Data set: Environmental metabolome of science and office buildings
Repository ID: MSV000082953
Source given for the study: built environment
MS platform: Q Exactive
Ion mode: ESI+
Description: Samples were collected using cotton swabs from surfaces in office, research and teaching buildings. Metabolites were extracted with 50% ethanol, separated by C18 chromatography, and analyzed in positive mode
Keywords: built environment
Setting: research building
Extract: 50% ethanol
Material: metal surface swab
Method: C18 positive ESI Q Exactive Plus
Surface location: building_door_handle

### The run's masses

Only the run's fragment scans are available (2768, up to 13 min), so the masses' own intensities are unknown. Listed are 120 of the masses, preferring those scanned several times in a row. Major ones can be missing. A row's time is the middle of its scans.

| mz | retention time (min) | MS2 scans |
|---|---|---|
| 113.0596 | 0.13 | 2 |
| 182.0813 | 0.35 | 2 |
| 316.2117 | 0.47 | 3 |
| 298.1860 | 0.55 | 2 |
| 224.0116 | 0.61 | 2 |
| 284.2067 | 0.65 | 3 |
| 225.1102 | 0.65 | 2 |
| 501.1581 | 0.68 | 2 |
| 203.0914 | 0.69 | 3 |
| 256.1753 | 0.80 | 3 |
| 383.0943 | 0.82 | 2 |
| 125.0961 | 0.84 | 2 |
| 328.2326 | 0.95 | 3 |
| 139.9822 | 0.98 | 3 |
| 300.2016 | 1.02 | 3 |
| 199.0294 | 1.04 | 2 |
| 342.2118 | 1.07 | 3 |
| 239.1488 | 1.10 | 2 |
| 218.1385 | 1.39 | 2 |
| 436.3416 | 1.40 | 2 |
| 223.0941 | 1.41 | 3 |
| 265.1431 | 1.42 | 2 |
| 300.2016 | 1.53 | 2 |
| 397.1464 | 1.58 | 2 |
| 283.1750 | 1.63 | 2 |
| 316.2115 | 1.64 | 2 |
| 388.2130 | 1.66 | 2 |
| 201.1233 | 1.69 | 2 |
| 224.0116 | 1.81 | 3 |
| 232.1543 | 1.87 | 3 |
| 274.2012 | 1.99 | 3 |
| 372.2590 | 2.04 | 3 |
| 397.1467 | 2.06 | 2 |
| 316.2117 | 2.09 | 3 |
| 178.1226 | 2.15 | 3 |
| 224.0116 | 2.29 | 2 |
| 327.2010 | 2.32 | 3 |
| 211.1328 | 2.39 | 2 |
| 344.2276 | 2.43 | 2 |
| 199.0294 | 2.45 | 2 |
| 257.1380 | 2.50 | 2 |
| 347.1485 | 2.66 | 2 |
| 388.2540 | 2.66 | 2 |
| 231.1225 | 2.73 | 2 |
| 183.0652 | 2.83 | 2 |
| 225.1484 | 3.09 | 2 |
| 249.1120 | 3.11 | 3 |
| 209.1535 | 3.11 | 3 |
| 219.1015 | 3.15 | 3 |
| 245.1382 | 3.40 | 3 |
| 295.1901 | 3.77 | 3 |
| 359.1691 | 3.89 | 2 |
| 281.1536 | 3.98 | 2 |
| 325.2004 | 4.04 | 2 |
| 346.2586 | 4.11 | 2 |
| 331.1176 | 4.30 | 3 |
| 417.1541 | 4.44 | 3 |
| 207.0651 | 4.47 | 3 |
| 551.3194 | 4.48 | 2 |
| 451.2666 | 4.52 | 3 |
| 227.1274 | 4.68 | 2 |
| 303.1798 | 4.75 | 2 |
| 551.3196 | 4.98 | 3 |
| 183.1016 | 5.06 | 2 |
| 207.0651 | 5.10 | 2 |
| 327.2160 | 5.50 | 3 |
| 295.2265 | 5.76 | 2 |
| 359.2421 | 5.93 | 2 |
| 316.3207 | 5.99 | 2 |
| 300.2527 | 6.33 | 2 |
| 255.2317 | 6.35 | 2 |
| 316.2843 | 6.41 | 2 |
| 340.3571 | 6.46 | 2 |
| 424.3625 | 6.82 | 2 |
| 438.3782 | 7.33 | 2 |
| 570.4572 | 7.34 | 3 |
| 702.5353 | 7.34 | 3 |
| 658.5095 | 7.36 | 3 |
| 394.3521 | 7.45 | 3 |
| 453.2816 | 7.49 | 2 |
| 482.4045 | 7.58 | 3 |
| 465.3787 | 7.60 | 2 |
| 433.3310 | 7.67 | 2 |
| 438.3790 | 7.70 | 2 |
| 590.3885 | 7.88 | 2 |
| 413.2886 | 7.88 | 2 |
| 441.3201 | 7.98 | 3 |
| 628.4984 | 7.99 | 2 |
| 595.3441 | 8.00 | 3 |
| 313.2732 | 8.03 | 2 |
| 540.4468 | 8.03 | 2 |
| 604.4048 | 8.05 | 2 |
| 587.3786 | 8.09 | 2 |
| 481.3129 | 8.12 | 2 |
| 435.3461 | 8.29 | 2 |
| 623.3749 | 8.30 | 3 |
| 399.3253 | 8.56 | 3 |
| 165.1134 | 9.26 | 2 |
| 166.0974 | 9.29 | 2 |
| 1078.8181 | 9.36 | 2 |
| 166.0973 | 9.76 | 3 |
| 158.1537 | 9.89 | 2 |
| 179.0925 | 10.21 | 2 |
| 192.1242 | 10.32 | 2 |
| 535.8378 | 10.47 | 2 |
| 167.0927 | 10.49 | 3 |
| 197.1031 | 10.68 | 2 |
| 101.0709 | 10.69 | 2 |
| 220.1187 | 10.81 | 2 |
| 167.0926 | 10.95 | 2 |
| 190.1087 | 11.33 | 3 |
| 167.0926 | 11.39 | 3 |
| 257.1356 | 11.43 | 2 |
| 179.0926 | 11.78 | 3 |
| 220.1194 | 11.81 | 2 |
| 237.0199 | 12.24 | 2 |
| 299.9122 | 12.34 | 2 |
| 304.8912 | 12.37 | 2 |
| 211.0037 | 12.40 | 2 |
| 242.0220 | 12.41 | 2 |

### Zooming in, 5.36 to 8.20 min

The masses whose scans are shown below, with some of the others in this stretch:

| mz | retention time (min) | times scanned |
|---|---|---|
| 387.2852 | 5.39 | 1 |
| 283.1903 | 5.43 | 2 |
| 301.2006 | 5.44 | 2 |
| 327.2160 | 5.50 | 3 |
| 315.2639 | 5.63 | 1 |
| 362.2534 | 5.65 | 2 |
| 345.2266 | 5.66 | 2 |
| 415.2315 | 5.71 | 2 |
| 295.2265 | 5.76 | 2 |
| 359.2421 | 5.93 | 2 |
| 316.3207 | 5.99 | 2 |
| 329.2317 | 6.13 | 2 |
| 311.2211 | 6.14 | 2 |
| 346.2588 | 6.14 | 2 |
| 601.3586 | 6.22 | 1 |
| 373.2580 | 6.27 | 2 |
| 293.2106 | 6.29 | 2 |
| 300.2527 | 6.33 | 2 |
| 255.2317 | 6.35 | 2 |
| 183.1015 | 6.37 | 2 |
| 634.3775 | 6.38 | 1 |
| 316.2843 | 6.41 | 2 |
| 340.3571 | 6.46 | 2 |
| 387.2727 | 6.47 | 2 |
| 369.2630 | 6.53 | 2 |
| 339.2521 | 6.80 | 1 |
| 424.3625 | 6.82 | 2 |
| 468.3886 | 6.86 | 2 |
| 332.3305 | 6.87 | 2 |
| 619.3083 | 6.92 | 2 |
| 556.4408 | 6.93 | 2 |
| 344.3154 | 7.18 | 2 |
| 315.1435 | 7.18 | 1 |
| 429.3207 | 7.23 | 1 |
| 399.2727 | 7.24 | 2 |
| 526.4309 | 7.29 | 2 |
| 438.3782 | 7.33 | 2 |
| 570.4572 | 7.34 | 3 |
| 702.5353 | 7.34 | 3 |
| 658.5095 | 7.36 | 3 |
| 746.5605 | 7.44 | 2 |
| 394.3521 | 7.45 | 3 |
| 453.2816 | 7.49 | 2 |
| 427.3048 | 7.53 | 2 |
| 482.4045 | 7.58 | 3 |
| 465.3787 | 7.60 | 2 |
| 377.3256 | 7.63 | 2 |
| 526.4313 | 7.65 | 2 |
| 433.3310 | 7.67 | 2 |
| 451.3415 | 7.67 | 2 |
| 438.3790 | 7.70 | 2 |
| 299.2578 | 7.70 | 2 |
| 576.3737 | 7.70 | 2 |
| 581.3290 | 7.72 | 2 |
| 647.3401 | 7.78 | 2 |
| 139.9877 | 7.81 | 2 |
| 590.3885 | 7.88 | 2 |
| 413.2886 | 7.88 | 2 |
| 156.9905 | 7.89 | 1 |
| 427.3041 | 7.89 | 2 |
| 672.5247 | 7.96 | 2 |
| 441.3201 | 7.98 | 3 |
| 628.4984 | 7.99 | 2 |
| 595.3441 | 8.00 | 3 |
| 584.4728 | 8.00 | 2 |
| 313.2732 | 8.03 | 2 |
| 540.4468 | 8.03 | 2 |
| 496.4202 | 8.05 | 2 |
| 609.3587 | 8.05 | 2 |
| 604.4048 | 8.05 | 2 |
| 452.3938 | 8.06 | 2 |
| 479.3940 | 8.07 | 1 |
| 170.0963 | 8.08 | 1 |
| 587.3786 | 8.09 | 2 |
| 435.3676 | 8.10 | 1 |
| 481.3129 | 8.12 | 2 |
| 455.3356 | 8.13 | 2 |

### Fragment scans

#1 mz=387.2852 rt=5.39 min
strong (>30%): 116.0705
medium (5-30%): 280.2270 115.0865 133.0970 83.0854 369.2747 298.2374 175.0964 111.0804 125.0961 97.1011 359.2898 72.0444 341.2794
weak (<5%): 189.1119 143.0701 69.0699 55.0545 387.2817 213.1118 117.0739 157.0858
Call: Best ion formula, uncertain: C20H39N2O5+. Likely class: Carboxylic acids and derivatives.
Possible structures for C20H38N2O5 [M+H]+ (probability): NCCCC(NC(=O)CCCCCCCCCCCCCC(=O)O)C(=O)O (in silico): 15% | not listed: 85%
Annotated peaks: m/z 387.2817 C20H39N2O5+ precursor | m/z 369.2747 C20H37N2O4+ (H2O lost) | m/z 359.2898 C19H39N2O4+ (CO lost) | m/z 341.2794 C19H37N2O3+ (CH2O2 lost) | m/z 298.2374 C17H32NO3+ (C3H7NO2 lost) | m/z 280.2270 C17H30NO2+ (C3H9NO3 lost) | m/z 189.1119 C9H17O4+ (C11H22N2O lost) | m/z 175.0964 C8H15O4+ | m/z 143.0701 C7H11O3+ | m/z 133.0970 C5H13N2O2+ | m/z 125.0961 C8H13O+ | m/z 116.0705 C5H10NO2+ | m/z 115.0865 C5H11N2O+ | m/z 111.0804 C7H11O+ | m/z 97.1011 C7H13+ | m/z 83.0854 C6H11+ | m/z 72.0444 C3H6NO+ | m/z 69.0699 C5H9+ | m/z 55.0545 C4H7+

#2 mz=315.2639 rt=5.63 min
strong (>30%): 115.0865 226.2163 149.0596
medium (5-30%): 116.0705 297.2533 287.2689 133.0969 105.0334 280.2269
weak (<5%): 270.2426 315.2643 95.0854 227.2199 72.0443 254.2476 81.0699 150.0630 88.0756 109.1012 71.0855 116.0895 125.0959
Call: Likely formula C17H34N2O3 ([M+H]+, ion C17H35N2O3+).
Annotated peaks: m/z 315.2643 C17H35N2O3+ precursor | m/z 297.2533 C17H33N2O2+ (H2O lost) | m/z 287.2689 C16H35N2O2+ (CO lost) | m/z 280.2269 C17H30NO2+ (H2O + NH3 lost) | m/z 270.2426 C16H32NO2+ (CH3NO lost) | m/z 226.2163 C14H28NO+ (C3H7NO2 lost) | m/z 149.0596 C9H9O2+ | m/z 133.0969 C5H13N2O2+ (C12H22O lost) | m/z 116.0705 C5H10NO2+ (C12H25NO lost) | m/z 115.0865 C5H11N2O+ | m/z 105.0334 C7H5O+

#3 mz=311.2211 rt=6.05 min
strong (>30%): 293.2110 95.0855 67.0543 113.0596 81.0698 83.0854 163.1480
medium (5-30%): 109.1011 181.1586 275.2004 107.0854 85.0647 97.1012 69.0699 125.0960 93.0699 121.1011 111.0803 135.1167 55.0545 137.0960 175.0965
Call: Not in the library, but it fragments like FA 18:2;O offset by +13.9793 = +O -H2. So [M+H]+ of C18H30O4. Treat the relationship as a lead only.
Annotated peaks: m/z 293.2110 C18H29O3+ (H2O lost) | m/z 275.2004 C18H27O2+ (2 H2O lost) | m/z 163.1480 C12H19+ (C6H12O4 lost) | m/z 137.0960 C9H13O+ (C9H18O3 lost) | m/z 135.1167 C10H15+ (C8H16O4 lost) | m/z 125.0960 C8H13O+ (C10H18O3 lost) | m/z 121.1011 C9H13+ (C9H18O4 lost) | m/z 113.0596 C6H9O2+ (C12H22O2 lost) | m/z 111.0803 C7H11O+ | m/z 109.1011 C8H13+ | m/z 107.0854 C8H11+ | m/z 97.1012 C7H13+ | m/z 95.0855 C7H11+ | m/z 93.0699 C7H9+ | m/z 85.0647 C5H9O+ | m/z 83.0854 C6H11+ | m/z 81.0698 C6H9+ | m/z 69.0699 C5H9+ | m/z 67.0543 C5H7+ | m/z 55.0545 C4H7+

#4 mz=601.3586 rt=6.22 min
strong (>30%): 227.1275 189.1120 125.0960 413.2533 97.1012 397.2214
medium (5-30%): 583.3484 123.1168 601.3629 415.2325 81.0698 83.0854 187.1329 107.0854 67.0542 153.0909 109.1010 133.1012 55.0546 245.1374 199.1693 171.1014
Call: Composition C31H53O11+; not identified further. Another ion of the same compound would help confirm this.
Annotated peaks: m/z 601.3629 C31H53O11+ precursor | m/z 583.3484 C31H51O10+ (H2O lost) | m/z 415.2325 C21H35O8+ (C10H18O3 lost) | m/z 413.2533 C22H37O7+ (C9H16O4 lost) | m/z 397.2214 C21H33O7+ | m/z 245.1374 C12H21O5+ | m/z 227.1275 C12H19O4+ | m/z 199.1693 C12H23O2+ | m/z 189.1120 C9H17O4+ | m/z 187.1329 C10H19O3+ | m/z 171.1014 C9H15O3+ | m/z 153.0909 C9H13O2+ | m/z 133.1012 C10H13+ | m/z 125.0960 C8H13O+ | m/z 123.1168 C9H15+ | m/z 109.1010 C8H13+ | m/z 107.0854 C8H11+ | m/z 97.1012 C7H13+ | m/z 83.0854 C6H11+ | m/z 81.0698 C6H9+ | m/z 67.0542 C5H7+ | m/z 55.0546 C4H7+

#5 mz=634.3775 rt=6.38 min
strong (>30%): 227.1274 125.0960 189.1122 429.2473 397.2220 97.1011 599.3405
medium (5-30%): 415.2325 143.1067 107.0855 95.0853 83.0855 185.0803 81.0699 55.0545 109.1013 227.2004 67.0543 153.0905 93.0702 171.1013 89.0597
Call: Likely formula C31H52O12 ([M+NH4]+, ion C31H56NO12+).
Annotated peaks: m/z 599.3405 C31H51O11+ (H2O + NH3 lost) | m/z 429.2473 C22H37O8+ | m/z 415.2325 C21H35O8+ | m/z 397.2220 C21H33O7+ | m/z 227.2004 C14H27O2+ | m/z 227.1274 C12H19O4+ | m/z 189.1122 C9H17O4+ | m/z 185.0803 C9H13O4+ | m/z 171.1013 C9H15O3+ | m/z 153.0905 C9H13O2+ | m/z 143.1067 C8H15O2+ | m/z 125.0960 C8H13O+ | m/z 109.1013 C8H13+ | m/z 107.0855 C8H11+ | m/z 97.1011 C7H13+ | m/z 95.0853 C7H11+ | m/z 93.0702 C7H9+ | m/z 89.0597 C4H9O2+ | m/z 83.0855 C6H11+ | m/z 81.0699 C6H9+ | m/z 67.0543 C5H7+ | m/z 55.0545 C4H7+

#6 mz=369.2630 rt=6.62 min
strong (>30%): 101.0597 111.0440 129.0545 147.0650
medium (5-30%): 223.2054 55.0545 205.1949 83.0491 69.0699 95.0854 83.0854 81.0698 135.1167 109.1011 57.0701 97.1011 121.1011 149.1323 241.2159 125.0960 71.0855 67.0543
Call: Composition C21H37O5+; not identified further.
Annotated peaks: m/z 241.2159 C15H29O2+ (C6H8O3 lost) | m/z 223.2054 C15H27O+ (C6H10O4 lost) | m/z 205.1949 C15H25+ (C6H12O5 lost) | m/z 149.1323 C11H17+ | m/z 147.0650 C6H11O4+ | m/z 135.1167 C10H15+ | m/z 129.0545 C6H9O3+ | m/z 125.0960 C8H13O+ | m/z 121.1011 C9H13+ | m/z 111.0440 C6H7O2+ | m/z 109.1011 C8H13+ | m/z 101.0597 C5H9O2+ | m/z 97.1011 C7H13+ | m/z 95.0854 C7H11+ | m/z 83.0854 C6H11+ | m/z 83.0491 C5H7O+ | m/z 81.0698 C6H9+ | m/z 71.0855 C5H11+ | m/z 69.0699 C5H9+ | m/z 67.0543 C5H7+ | m/z 57.0701 C4H9+ | m/z 55.0545 C4H7+

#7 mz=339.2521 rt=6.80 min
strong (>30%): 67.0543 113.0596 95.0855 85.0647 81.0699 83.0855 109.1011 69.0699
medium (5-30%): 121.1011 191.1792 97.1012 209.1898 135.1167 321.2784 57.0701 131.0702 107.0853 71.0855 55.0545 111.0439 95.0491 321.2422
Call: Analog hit: FA 18:2;O | [M+H]+ | delta +42.0106 | +C2H2O. So [M+H]+ of C20H34O4. The formula is firmer than the structure.
Annotated peaks: m/z 321.2422 C20H33O3+ (H2O lost) | m/z 135.1167 C10H15+ | m/z 121.1011 C9H13+ | m/z 113.0596 C6H9O2+ | m/z 111.0439 C6H7O2+ | m/z 109.1011 C8H13+ | m/z 107.0853 C8H11+ | m/z 97.1012 C7H13+ | m/z 95.0855 C7H11+ | m/z 85.0647 C5H9O+ | m/z 83.0855 C6H11+ | m/z 81.0699 C6H9+ | m/z 71.0855 C5H11+ | m/z 69.0699 C5H9+ | m/z 67.0543 C5H7+ | m/z 57.0701 C4H9+ | m/z 55.0545 C4H7+

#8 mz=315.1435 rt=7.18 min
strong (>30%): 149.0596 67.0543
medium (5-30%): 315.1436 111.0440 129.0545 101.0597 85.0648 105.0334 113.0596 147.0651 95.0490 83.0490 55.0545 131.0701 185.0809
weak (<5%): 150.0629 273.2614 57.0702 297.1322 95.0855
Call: Best ion formula, uncertain: C15H23O7+.
Annotated peaks: m/z 315.1436 C15H23O7+ precursor | m/z 185.0809 C9H13O4+ (C6H10O3 lost) | m/z 149.0596 C9H9O2+ (C6H14O5 lost) | m/z 147.0651 C6H11O4+ (C9H12O3 lost) | m/z 131.0701 C6H11O3+ (C9H12O4 lost) | m/z 129.0545 C6H9O3+ (C9H14O4 lost) | m/z 113.0596 C6H9O2+ | m/z 111.0440 C6H7O2+ | m/z 105.0334 C7H5O+ | m/z 101.0597 C5H9O2+ | m/z 95.0490 C6H7O+ | m/z 85.0648 C5H9O+ | m/z 83.0490 C5H7O+ | m/z 67.0543 C5H7+ | m/z 55.0545 C4H7+

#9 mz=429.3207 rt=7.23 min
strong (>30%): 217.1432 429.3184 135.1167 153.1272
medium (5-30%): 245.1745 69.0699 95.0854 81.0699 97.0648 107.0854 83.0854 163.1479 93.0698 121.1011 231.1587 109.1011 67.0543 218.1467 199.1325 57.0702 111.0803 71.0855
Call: Likely formula C24H44O6 ([M+H]+, ion C24H45O6+). Likely class: Fatty Acyls.
Possible structures for C24H44O6 [M+H]+ (probability): O=C(O)CCCCCCCCCCCCOC(=O)CCCCCCCCCC(=O)O (in silico): 10% | not listed: 90%
Annotated peaks: m/z 429.3184 C24H45O6+ precursor | m/z 245.1745 C13H25O4+ (C11H20O2 lost) | m/z 231.1587 C12H23O4+ (C12H22O2 lost) | m/z 217.1432 C11H21O4+ | m/z 199.1325 C11H19O3+ | m/z 163.1479 C12H19+ | m/z 153.1272 C10H17O+ | m/z 135.1167 C10H15+ | m/z 121.1011 C9H13+ | m/z 111.0803 C7H11O+ | m/z 109.1011 C8H13+ | m/z 107.0854 C8H11+ | m/z 97.0648 C6H9O+ | m/z 95.0854 C7H11+ | m/z 93.0698 C7H9+ | m/z 83.0854 C6H11+ | m/z 81.0699 C6H9+ | m/z 71.0855 C5H11+ | m/z 69.0699 C5H9+ | m/z 67.0543 C5H7+ | m/z 57.0702 C4H9+

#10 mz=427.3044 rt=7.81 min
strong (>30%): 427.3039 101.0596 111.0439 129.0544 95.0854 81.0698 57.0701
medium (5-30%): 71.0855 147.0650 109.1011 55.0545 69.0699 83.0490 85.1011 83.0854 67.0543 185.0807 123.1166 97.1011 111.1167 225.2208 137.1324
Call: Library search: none. Candidate ion formulas, none certain: C24H43O6+ 0.86. Top candidate: [M+H]+ of C24H42O6. Assuming C24H43O6+: fragment formulas: 225.2208 C15H29O+, 185.0807 C9H13O4+, 147.0650 C6H11O4+, 137.1324 C10H17+, 129.0544 C6H9O3+, 123.1166 C9H15+, 111.1167 C8H15+, 111.0439 C6H7O2+, 109.1011 C8H13+, 101.0596 C5H9O2+, 97.1011 C7H13+, 95.0854 C7H11+, 85.1011 C6H13+, 83.0854 C6H11+, 83.0490 C5H7O+, 81.0698 C6H9+, 71.0855 C5H11+, 69.0699 C5H9+, 67.0543 C5H7+, 57.0701 C4H9+, 55.0545 C4H7+.

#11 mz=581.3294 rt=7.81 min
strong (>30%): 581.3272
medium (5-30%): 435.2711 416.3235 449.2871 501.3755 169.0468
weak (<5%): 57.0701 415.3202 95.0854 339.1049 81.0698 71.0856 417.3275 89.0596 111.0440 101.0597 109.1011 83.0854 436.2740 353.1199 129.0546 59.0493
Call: Best ion formula, uncertain: C29H50NaO10+.
Annotated peaks: m/z 581.3272 C29H50NaO10+ precursor | m/z 449.2871 C24H42NaO6+ (C5H8O4 lost) | m/z 435.2711 C23H40NaO6+ (C6H10O4 lost) | m/z 415.3202 C27H43O3+ | m/z 353.1199 C15H22NaO8+ | m/z 339.1049 C14H20NaO8+ | m/z 169.0468 C6H10NaO4+ | m/z 129.0546 C6H9O3+ | m/z 111.0440 C6H7O2+ | m/z 109.1011 C8H13+ | m/z 101.0597 C5H9O2+ | m/z 95.0854 C7H11+ | m/z 89.0596 C4H9O2+ | m/z 83.0854 C6H11+ | m/z 81.0698 C6H9+ | m/z 71.0856 C5H11+ | m/z 59.0493 C3H7O+ | m/z 57.0701 C4H9+

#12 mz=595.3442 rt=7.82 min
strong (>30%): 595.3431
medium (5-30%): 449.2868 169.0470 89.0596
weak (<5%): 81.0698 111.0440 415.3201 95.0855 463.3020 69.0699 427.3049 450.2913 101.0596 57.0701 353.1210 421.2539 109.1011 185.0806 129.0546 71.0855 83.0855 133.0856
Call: Best ion formula, uncertain: C30H52NaO10+.
Annotated peaks: m/z 595.3431 C30H52NaO10+ precursor | m/z 463.3020 C25H44NaO6+ (C5H8O4 lost) | m/z 449.2868 C24H42NaO6+ (C6H10O4 lost) | m/z 427.3049 C24H43O6+ (C6H9NaO4 lost) | m/z 415.3201 C27H43O3+ | m/z 353.1210 C15H22NaO8+ | m/z 185.0806 C9H13O4+ | m/z 169.0470 C6H10NaO4+ | m/z 133.0856 C6H13O3+ | m/z 129.0546 C6H9O3+ | m/z 111.0440 C6H7O2+ | m/z 109.1011 C8H13+ | m/z 101.0596 C5H9O2+ | m/z 95.0855 C7H11+ | m/z 89.0596 C4H9O2+ | m/z 83.0855 C6H11+ | m/z 81.0698 C6H9+ | m/z 71.0855 C5H11+ | m/z 69.0699 C5H9+ | m/z 57.0701 C4H9+

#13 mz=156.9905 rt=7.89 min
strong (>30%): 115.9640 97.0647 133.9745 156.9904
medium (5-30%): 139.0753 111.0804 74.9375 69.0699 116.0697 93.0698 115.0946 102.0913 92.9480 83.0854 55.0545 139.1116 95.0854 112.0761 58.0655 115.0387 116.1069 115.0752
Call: Reads as inorganic or metal-containing ion. This scan alone may not settle the call.

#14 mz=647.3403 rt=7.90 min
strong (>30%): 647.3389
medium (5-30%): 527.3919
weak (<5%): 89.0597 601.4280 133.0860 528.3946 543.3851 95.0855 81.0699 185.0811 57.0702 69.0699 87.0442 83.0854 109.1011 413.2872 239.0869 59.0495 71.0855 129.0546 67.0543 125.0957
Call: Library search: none. No formula scored well. By mass alone: 133.0860 C6H13O3+, 129.0546 C6H9O3+, 125.0957 C8H13O+, 109.1011 C8H13+, 95.0855 C7H11+, 89.0597 C4H9O2+, 87.0442 C4H7O2+, 83.0854 C6H11+, 81.0699 C6H9+, 71.0855 C5H11+, 69.0699 C5H9+, 67.0543 C5H7+, 59.0495 C3H7O+, 57.0702 C4H9+. Often a marker: 133.0860 (polyethylene glycol unit), 89.0597 (polyethylene glycol unit); isomers are possible.

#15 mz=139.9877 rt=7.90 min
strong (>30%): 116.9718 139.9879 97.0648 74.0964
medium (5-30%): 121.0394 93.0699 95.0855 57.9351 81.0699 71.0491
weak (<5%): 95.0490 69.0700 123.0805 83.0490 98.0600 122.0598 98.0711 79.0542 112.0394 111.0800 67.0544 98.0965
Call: Reads as inorganic or metal-containing ion. This scan alone may not settle the call.

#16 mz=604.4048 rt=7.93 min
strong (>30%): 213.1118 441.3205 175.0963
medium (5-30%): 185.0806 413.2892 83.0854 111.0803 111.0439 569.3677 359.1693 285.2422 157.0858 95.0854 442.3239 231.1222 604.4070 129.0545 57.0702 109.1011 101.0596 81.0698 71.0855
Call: Best ion formula, uncertain: C31H58NO10+.
Annotated peaks: m/z 604.4070 C31H58NO10+ precursor | m/z 569.3677 C31H53O9+ (H2O + NH3 lost) | m/z 441.3205 C25H45O6+ (C6H13NO4 lost) | m/z 413.2892 C23H41O6+ (C8H17NO4 lost) | m/z 359.1693 C17H27O8+ | m/z 285.2422 C17H33O3+ | m/z 231.1222 C11H19O5+ | m/z 213.1118 C11H17O4+ | m/z 185.0806 C9H13O4+ | m/z 175.0963 C8H15O4+ | m/z 157.0858 C8H13O3+ | m/z 129.0545 C6H9O3+ | m/z 111.0803 C7H11O+ | m/z 111.0439 C6H7O2+ | m/z 109.1011 C8H13+ | m/z 101.0596 C5H9O2+ | m/z 95.0854 C7H11+ | m/z 83.0854 C6H11+ | m/z 81.0698 C6H9+ | m/z 71.0855 C5H11+ | m/z 57.0702 C4H9+

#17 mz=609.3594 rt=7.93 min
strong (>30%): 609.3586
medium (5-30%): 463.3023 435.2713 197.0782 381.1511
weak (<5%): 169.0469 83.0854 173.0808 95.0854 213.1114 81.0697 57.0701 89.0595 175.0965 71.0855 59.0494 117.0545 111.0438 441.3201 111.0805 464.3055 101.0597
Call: Best ion formula, uncertain: C31H54NaO10+.
Annotated peaks: m/z 609.3586 C31H54NaO10+ precursor | m/z 463.3023 C25H44NaO6+ (C6H10O4 lost) | m/z 441.3201 C25H45O6+ (C6H9NaO4 lost) | m/z 435.2713 C23H40NaO6+ (C8H14O4 lost) | m/z 381.1511 C17H26NaO8+ | m/z 213.1114 C11H17O4+ | m/z 197.0782 C8H14NaO4+ | m/z 175.0965 C8H15O4+ | m/z 173.0808 C8H13O4+ | m/z 169.0469 C6H10NaO4+ | m/z 117.0545 C5H9O3+ | m/z 111.0805 C7H11O+ | m/z 111.0438 C6H7O2+ | m/z 101.0597 C5H9O2+ | m/z 95.0854 C7H11+ | m/z 89.0595 C4H9O2+ | m/z 83.0854 C6H11+ | m/z 81.0697 C6H9+ | m/z 71.0855 C5H11+ | m/z 59.0494 C3H7O+ | m/z 57.0701 C4H9+

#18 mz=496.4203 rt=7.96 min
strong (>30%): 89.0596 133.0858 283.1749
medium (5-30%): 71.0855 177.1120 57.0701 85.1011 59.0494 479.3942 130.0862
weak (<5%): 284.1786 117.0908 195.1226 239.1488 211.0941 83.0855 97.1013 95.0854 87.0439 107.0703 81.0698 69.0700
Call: [M+NH4]+ of C26H54O7; a weak lead is 3,6,9,12,15,18-Hexaoxadotriacontan-1-ol, CCCCCCCCCCCCCCOCCOCCOCCOCCOCCOCCO or something close to it. Likely class: Organooxygen compounds.
Annotated peaks: m/z 479.3942 C26H55O7+ (NH3 lost) | m/z 283.1749 C12H27O7+ | m/z 85.1011 C6H13+ | m/z 71.0855 C5H11+ | m/z 59.0494 C3H7O+ | m/z 57.0701 C4H9+

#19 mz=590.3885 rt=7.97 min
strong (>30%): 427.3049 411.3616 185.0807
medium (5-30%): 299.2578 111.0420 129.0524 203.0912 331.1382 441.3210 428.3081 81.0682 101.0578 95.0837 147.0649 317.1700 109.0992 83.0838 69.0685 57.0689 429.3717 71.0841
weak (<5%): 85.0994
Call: Best ion formula, uncertain: C30H56NO10+.
Annotated peaks: m/z 441.3210 C25H45O6+ (C5H11NO4 lost) | m/z 429.3717 C29H49O2+ | m/z 427.3049 C24H43O6+ (C6H13NO4 lost) | m/z 411.3616 C29H47O+ | m/z 331.1382 C15H23O8+ | m/z 299.2578 C18H35O3+ | m/z 203.0912 C9H15O5+ | m/z 185.0807 C9H13O4+ | m/z 147.0649 C6H11O4+ | m/z 57.0689 C4H9+

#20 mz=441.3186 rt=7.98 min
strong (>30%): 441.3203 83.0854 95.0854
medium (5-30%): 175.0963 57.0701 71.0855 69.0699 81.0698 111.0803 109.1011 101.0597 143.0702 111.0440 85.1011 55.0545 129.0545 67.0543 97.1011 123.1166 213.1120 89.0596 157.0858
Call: Composition C25H45O6+; not identified further. May be an in-source fragment.
Annotated peaks: m/z 441.3203 C25H45O6+ precursor | m/z 213.1120 C11H17O4+ | m/z 175.0963 C8H15O4+ | m/z 157.0858 C8H13O3+ | m/z 143.0702 C7H11O3+ | m/z 129.0545 C6H9O3+ | m/z 123.1166 C9H15+ | m/z 111.0803 C7H11O+ | m/z 111.0440 C6H7O2+ | m/z 109.1011 C8H13+ | m/z 101.0597 C5H9O2+ | m/z 97.1011 C7H13+ | m/z 95.0854 C7H11+ | m/z 85.1011 C6H13+ | m/z 83.0854 C6H11+ | m/z 81.0698 C6H9+ | m/z 71.0855 C5H11+ | m/z 69.0699 C5H9+ | m/z 67.0543 C5H7+ | m/z 57.0701 C4H9+ | m/z 55.0545 C4H7+

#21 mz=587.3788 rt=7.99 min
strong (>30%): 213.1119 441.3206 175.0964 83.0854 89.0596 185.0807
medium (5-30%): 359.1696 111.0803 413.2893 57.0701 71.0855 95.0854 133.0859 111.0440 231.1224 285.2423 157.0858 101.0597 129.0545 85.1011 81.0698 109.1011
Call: Best ion formula, uncertain: C31H55O10+.
Annotated peaks: m/z 441.3206 C25H45O6+ (C6H10O4 lost) | m/z 413.2893 C23H41O6+ (C8H14O4 lost) | m/z 359.1696 C17H27O8+ | m/z 285.2423 C17H33O3+ | m/z 231.1224 C11H19O5+ | m/z 213.1119 C11H17O4+ | m/z 185.0807 C9H13O4+ | m/z 175.0964 C8H15O4+ | m/z 157.0858 C8H13O3+ | m/z 133.0859 C6H13O3+ | m/z 129.0545 C6H9O3+ | m/z 111.0803 C7H11O+ | m/z 111.0440 C6H7O2+ | m/z 109.1011 C8H13+ | m/z 101.0597 C5H9O2+ | m/z 95.0854 C7H11+ | m/z 89.0596 C4H9O2+ | m/z 85.1011 C6H13+ | m/z 83.0854 C6H11+ | m/z 81.0698 C6H9+ | m/z 71.0855 C5H11+ | m/z 57.0701 C4H9+

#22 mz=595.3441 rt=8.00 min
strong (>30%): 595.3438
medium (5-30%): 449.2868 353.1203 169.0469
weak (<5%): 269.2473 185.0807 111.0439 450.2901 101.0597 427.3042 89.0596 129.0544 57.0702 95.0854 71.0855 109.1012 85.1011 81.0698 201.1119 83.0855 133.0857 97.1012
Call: Best ion formula, uncertain: C30H52NaO10+.
Annotated peaks: m/z 595.3438 C30H52NaO10+ precursor | m/z 449.2868 C24H42NaO6+ (C6H10O4 lost) | m/z 353.1203 C15H22NaO8+ | m/z 269.2473 C17H33O2+ | m/z 201.1119 C10H17O4+ | m/z 185.0807 C9H13O4+ | m/z 169.0469 C6H10NaO4+ | m/z 133.0857 C6H13O3+ | m/z 129.0544 C6H9O3+ | m/z 111.0439 C6H7O2+ | m/z 109.1012 C8H13+ | m/z 101.0597 C5H9O2+ | m/z 97.1012 C7H13+ | m/z 95.0854 C7H11+ | m/z 89.0596 C4H9O2+ | m/z 85.1011 C6H13+ | m/z 83.0855 C6H11+ | m/z 81.0698 C6H9+ | m/z 71.0855 C5H11+ | m/z 57.0702 C4H9+

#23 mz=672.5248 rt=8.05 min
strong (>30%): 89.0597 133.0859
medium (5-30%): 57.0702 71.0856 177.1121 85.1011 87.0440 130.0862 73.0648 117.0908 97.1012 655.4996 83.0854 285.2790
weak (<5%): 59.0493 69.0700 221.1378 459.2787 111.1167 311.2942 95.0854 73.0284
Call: [M+NH4]+ of C34H70O11; a weak lead is CCCCCCCCCCCCCCOCCOCCOCCOCCOCCOCCOCCOCCOCCOCCO or something close to it. Likely class: Organooxygen compounds.
Annotated peaks: m/z 655.4996 C34H71O11+ (NH3 lost) | m/z 285.2790 C18H37O2+ | m/z 221.1378 C10H21O5+ | m/z 177.1121 C8H17O4+ | m/z 133.0859 C6H13O3+ | m/z 117.0908 C6H13O2+ | m/z 97.1012 C7H13+ | m/z 89.0597 C4H9O2+ | m/z 87.0440 C4H7O2+ | m/z 85.1011 C6H13+ | m/z 83.0854 C6H11+ | m/z 73.0648 C4H9O+ | m/z 71.0856 C5H11+ | m/z 69.0700 C5H9+ | m/z 59.0493 C3H7O+ | m/z 57.0702 C4H9+

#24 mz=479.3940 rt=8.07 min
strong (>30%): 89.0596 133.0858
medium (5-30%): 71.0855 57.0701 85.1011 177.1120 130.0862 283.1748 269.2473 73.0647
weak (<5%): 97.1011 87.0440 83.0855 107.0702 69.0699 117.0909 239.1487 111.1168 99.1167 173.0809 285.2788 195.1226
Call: Appears at about the same time as scan 18, and the two masses fit one molecule, C26H54O7, as [M+NH4]+ there and [M+H]+ here. [M+H]+ of C26H54O7; a weak lead is 3,6,9,12,15,18-Hexaoxadotriacontan-1-ol, CCCCCCCCCCCCCCOCCOCCOCCOCCOCCOCCO or something close to it. Likely class: Organooxygen compounds.
Annotated peaks: m/z 283.1748 C12H27O7+ (C14H28 lost) | m/z 97.1011 C7H13+ | m/z 85.1011 C6H13+ | m/z 73.0647 C4H9O+ | m/z 71.0855 C5H11+ | m/z 57.0701 C4H9+

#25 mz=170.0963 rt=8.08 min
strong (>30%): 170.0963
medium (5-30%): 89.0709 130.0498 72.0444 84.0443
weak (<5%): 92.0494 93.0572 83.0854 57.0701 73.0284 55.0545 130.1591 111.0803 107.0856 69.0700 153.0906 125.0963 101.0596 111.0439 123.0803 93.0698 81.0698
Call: Composition C12H12N+; not identified further.

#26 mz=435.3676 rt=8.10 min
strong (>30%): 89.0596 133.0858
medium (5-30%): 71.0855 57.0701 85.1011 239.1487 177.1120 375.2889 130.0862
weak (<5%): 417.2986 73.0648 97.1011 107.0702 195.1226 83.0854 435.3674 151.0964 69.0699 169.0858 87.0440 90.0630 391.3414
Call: [M+H]+ of C24H50O6; a weak lead is CCCCCCCCCCCCCCOCCOCCOCCOCCOCCO or something close to it.
Annotated peaks: m/z 435.3674 C24H51O6+ precursor | m/z 239.1487 C10H23O6+ (C14H28 lost) | m/z 85.1011 C6H13+ | m/z 71.0855 C5H11+ | m/z 57.0701 C4H9+

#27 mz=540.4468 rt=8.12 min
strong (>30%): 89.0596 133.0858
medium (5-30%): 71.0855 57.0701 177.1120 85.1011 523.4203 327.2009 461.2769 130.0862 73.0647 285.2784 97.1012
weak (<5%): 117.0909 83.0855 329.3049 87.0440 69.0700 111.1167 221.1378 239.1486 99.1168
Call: [M+NH4]+ of C28H58O8; a weak lead is CCCCCCCCCCCCCCOCCOCCOCCOCCOCCOCCOCCO or something close to it. Likely class: Organooxygen compounds.
Annotated peaks: m/z 523.4203 C28H59O8+ (NH3 lost) | m/z 327.2009 C14H31O8+ | m/z 285.2784 C18H37O2+ | m/z 117.0909 C6H13O2+ | m/z 97.1012 C7H13+ | m/z 85.1011 C6H13+ | m/z 83.0855 C6H11+ | m/z 73.0647 C4H9O+ | m/z 71.0855 C5H11+ | m/z 57.0701 C4H9+

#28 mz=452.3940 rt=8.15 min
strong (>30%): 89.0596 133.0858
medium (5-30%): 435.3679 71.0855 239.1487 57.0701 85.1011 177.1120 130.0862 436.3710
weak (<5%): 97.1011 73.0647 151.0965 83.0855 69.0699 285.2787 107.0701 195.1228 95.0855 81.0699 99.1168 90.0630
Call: Elutes with scan 26, and the two masses fit one molecule, C24H50O6, as [M+H]+ there and [M+NH4]+ here. [M+NH4]+ of C24H50O6; a weak lead is CCCCCCCCCCCCCCOCCOCCOCCOCCOCCO or something close to it.
Annotated peaks: m/z 435.3679 C24H51O6+ (NH3 lost) | m/z 239.1487 C10H23O6+ | m/z 151.0965 C6H15O4+ | m/z 97.1011 C7H13+ | m/z 85.1011 C6H13+ | m/z 83.0855 C6H11+ | m/z 73.0647 C4H9O+ | m/z 71.0855 C5H11+ | m/z 69.0699 C5H9+ | m/z 57.0701 C4H9+

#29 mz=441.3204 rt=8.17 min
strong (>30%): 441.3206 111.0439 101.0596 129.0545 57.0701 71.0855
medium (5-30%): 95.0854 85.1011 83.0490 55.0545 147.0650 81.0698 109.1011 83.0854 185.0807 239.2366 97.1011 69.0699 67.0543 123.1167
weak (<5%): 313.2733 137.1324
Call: Best ion formula, uncertain: C25H45O6+. May be an in-source fragment.
Annotated peaks: m/z 441.3206 C25H45O6+ precursor | m/z 313.2733 C19H37O3+ (C6H8O3 lost) | m/z 239.2366 C16H31O+ | m/z 185.0807 C9H13O4+ | m/z 147.0650 C6H11O4+ | m/z 129.0545 C6H9O3+ | m/z 123.1167 C9H15+ | m/z 111.0439 C6H7O2+ | m/z 109.1011 C8H13+ | m/z 101.0596 C5H9O2+ | m/z 97.1011 C7H13+ | m/z 95.0854 C7H11+ | m/z 85.1011 C6H13+ | m/z 83.0854 C6H11+ | m/z 83.0490 C5H7O+ | m/z 81.0698 C6H9+ | m/z 71.0855 C5H11+ | m/z 69.0699 C5H9+ | m/z 67.0543 C5H7+ | m/z 57.0701 C4H9+ | m/z 55.0545 C4H7+

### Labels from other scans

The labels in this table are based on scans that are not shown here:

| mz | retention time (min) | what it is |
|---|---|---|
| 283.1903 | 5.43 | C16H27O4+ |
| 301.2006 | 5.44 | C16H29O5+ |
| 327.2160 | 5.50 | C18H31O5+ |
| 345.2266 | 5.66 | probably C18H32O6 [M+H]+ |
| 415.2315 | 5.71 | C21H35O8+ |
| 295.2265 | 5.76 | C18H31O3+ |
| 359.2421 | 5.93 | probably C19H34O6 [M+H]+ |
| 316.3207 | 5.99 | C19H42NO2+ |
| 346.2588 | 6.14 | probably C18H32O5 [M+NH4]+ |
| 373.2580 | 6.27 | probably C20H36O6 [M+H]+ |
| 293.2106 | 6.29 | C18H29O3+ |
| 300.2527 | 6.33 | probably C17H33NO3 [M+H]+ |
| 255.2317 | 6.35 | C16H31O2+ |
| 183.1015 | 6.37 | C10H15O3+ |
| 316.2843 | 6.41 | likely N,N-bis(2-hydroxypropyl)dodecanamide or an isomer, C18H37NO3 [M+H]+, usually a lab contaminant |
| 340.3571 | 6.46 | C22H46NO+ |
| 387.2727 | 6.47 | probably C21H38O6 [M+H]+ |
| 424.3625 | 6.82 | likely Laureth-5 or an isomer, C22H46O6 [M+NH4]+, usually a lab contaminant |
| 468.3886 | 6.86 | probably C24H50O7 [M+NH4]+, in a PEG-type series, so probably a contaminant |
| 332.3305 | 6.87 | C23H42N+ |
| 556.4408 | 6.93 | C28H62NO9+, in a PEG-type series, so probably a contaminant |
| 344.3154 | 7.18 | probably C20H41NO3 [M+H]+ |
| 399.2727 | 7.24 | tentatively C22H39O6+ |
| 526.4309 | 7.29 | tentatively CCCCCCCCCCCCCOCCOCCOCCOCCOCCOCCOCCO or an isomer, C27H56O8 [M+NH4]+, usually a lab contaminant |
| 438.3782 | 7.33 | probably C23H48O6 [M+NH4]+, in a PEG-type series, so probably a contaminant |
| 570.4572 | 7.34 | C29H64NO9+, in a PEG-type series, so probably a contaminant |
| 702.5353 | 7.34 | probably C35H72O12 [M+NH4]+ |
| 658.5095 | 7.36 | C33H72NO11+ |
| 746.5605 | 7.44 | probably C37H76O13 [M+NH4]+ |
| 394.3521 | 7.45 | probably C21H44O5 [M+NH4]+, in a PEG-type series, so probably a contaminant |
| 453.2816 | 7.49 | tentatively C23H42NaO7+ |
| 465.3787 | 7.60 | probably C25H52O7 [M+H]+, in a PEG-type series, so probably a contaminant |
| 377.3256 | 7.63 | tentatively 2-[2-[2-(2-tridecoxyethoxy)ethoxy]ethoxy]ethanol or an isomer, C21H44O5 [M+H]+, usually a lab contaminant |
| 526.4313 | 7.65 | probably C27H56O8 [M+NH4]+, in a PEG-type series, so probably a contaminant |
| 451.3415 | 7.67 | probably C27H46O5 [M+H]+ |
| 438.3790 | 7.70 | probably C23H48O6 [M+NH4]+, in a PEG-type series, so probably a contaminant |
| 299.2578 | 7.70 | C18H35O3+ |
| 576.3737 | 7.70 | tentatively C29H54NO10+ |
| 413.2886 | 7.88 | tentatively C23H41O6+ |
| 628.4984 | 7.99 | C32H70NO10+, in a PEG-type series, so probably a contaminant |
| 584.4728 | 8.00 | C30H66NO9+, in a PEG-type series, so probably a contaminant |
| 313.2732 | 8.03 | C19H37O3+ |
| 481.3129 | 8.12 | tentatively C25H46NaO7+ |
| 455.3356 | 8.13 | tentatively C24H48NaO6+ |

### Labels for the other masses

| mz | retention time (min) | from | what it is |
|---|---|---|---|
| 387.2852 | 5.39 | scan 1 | tentatively C20H39N2O5+ |
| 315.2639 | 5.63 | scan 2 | probably C17H34N2O3 [M+H]+ |
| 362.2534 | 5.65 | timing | probably [M+NH4]+ of the molecule that gives 345.2266 (C18H32O6) |
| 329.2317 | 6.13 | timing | probably [M+H]+ of the molecule that gives 346.2588 (C18H32O5) |
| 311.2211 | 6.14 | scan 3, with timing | probably [M+H-H2O]+ of the molecule that gives 346.2588 (C18H32O5) |
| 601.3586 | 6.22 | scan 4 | probably C31H53O11+ |
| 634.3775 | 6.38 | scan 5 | probably C31H52O12 [M+NH4]+ |
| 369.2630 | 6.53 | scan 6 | C21H37O5+ |
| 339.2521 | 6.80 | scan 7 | probably C20H34O4 [M+H]+ |
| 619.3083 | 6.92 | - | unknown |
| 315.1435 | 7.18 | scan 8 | tentatively C15H23O7+ |
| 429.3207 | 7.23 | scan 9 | probably C24H44O6 [M+H]+ |
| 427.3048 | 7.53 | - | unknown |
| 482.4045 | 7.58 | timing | probably [M+NH4]+ of the molecule that gives 465.3787 (C25H52O7), in a PEG-type series, so probably a contaminant |
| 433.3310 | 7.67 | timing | probably [M+H-H2O]+ of the molecule that gives 451.3415 (C27H46O5) |
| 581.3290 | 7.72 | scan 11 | tentatively C29H50NaO10+ |
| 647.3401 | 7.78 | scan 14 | unknown |
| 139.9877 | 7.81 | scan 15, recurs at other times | probably an inorganic or metal-containing ion (perhaps background, or a peak's tail) |
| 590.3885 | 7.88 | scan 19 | tentatively C30H56NO10+ |
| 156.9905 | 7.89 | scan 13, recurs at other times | probably an inorganic or metal-containing ion (perhaps background, or a peak's tail) |
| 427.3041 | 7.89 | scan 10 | unknown |
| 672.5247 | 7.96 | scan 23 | tentatively CCCCCCCCCCCCCCOCCOCCOCCOCCOCCOCCOCCOCCOCCOCCO or an isomer, C34H70O11 [M+NH4]+, usually a lab contaminant |
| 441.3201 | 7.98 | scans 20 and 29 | probably C25H45O6+ |
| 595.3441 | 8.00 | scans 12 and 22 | tentatively C30H52NaO10+ |
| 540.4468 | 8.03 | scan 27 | tentatively CCCCCCCCCCCCCCOCCOCCOCCOCCOCCOCCOCCO or an isomer, C28H58O8 [M+NH4]+, usually a lab contaminant |
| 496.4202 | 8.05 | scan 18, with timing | probably [M+NH4]+ of the molecule that gives 479.3940 (tentatively 3,6,9,12,15,18-Hexaoxadotriacontan-1-ol or an isomer), usually a lab contaminant |
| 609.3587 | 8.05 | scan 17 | tentatively C31H54NaO10+ |
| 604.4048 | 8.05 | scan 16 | tentatively C31H58NO10+ |
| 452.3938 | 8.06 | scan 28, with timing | probably [M+NH4]+ of the molecule that gives 435.3676 (tentatively CCCCCCCCCCCCCCOCCOCCOCCOCCOCCO or an isomer), usually a lab contaminant |
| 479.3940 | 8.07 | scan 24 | tentatively 3,6,9,12,15,18-Hexaoxadotriacontan-1-ol or an isomer, C26H54O7 [M+H]+, usually a lab contaminant |
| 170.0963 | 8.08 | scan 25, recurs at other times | probably C12H12N+ (perhaps background, or a peak's tail) |
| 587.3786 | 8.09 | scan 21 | tentatively C31H55O10+ |
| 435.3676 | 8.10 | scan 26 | tentatively CCCCCCCCCCCCCCOCCOCCOCCOCCOCCO or an isomer, C24H50O6 [M+H]+, usually a lab contaminant |

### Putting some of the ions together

- At 5.66 min, 2 masses probably come from one molecule, C18H32O6: 345.2266 [M+H]+ and 362.2534 [M+NH4]+.
- At 6.14 min, 3 masses probably come from one molecule, C18H32O5: 346.2588 [M+NH4]+, 329.2317 [M+H]+ and 311.2211 [M+H-H2O]+.
- At 7.60 min, 2 masses probably come from one molecule, C25H52O7, in a PEG-type series, so probably a contaminant: 465.3787 [M+H]+ and 482.4045 [M+NH4]+.
- At 7.67 min, 2 masses probably come from one molecule, C27H46O5: 451.3415 [M+H]+ and 433.3310 [M+H-H2O]+.
- At 8.07 min, 2 masses probably come from one molecule, tentatively 3,6,9,12,15,18-Hexaoxadotriacontan-1-ol or an isomer (C26H54O7), usually a lab contaminant: 479.3940 [M+H]+ and 496.4202 [M+NH4]+.
- At 8.10 min, 2 masses probably come from one molecule, tentatively CCCCCCCCCCCCCCOCCOCCOCCOCCOCCO or an isomer (C24H50O6), usually a lab contaminant: 435.3676 [M+H]+ and 452.3938 [M+NH4]+.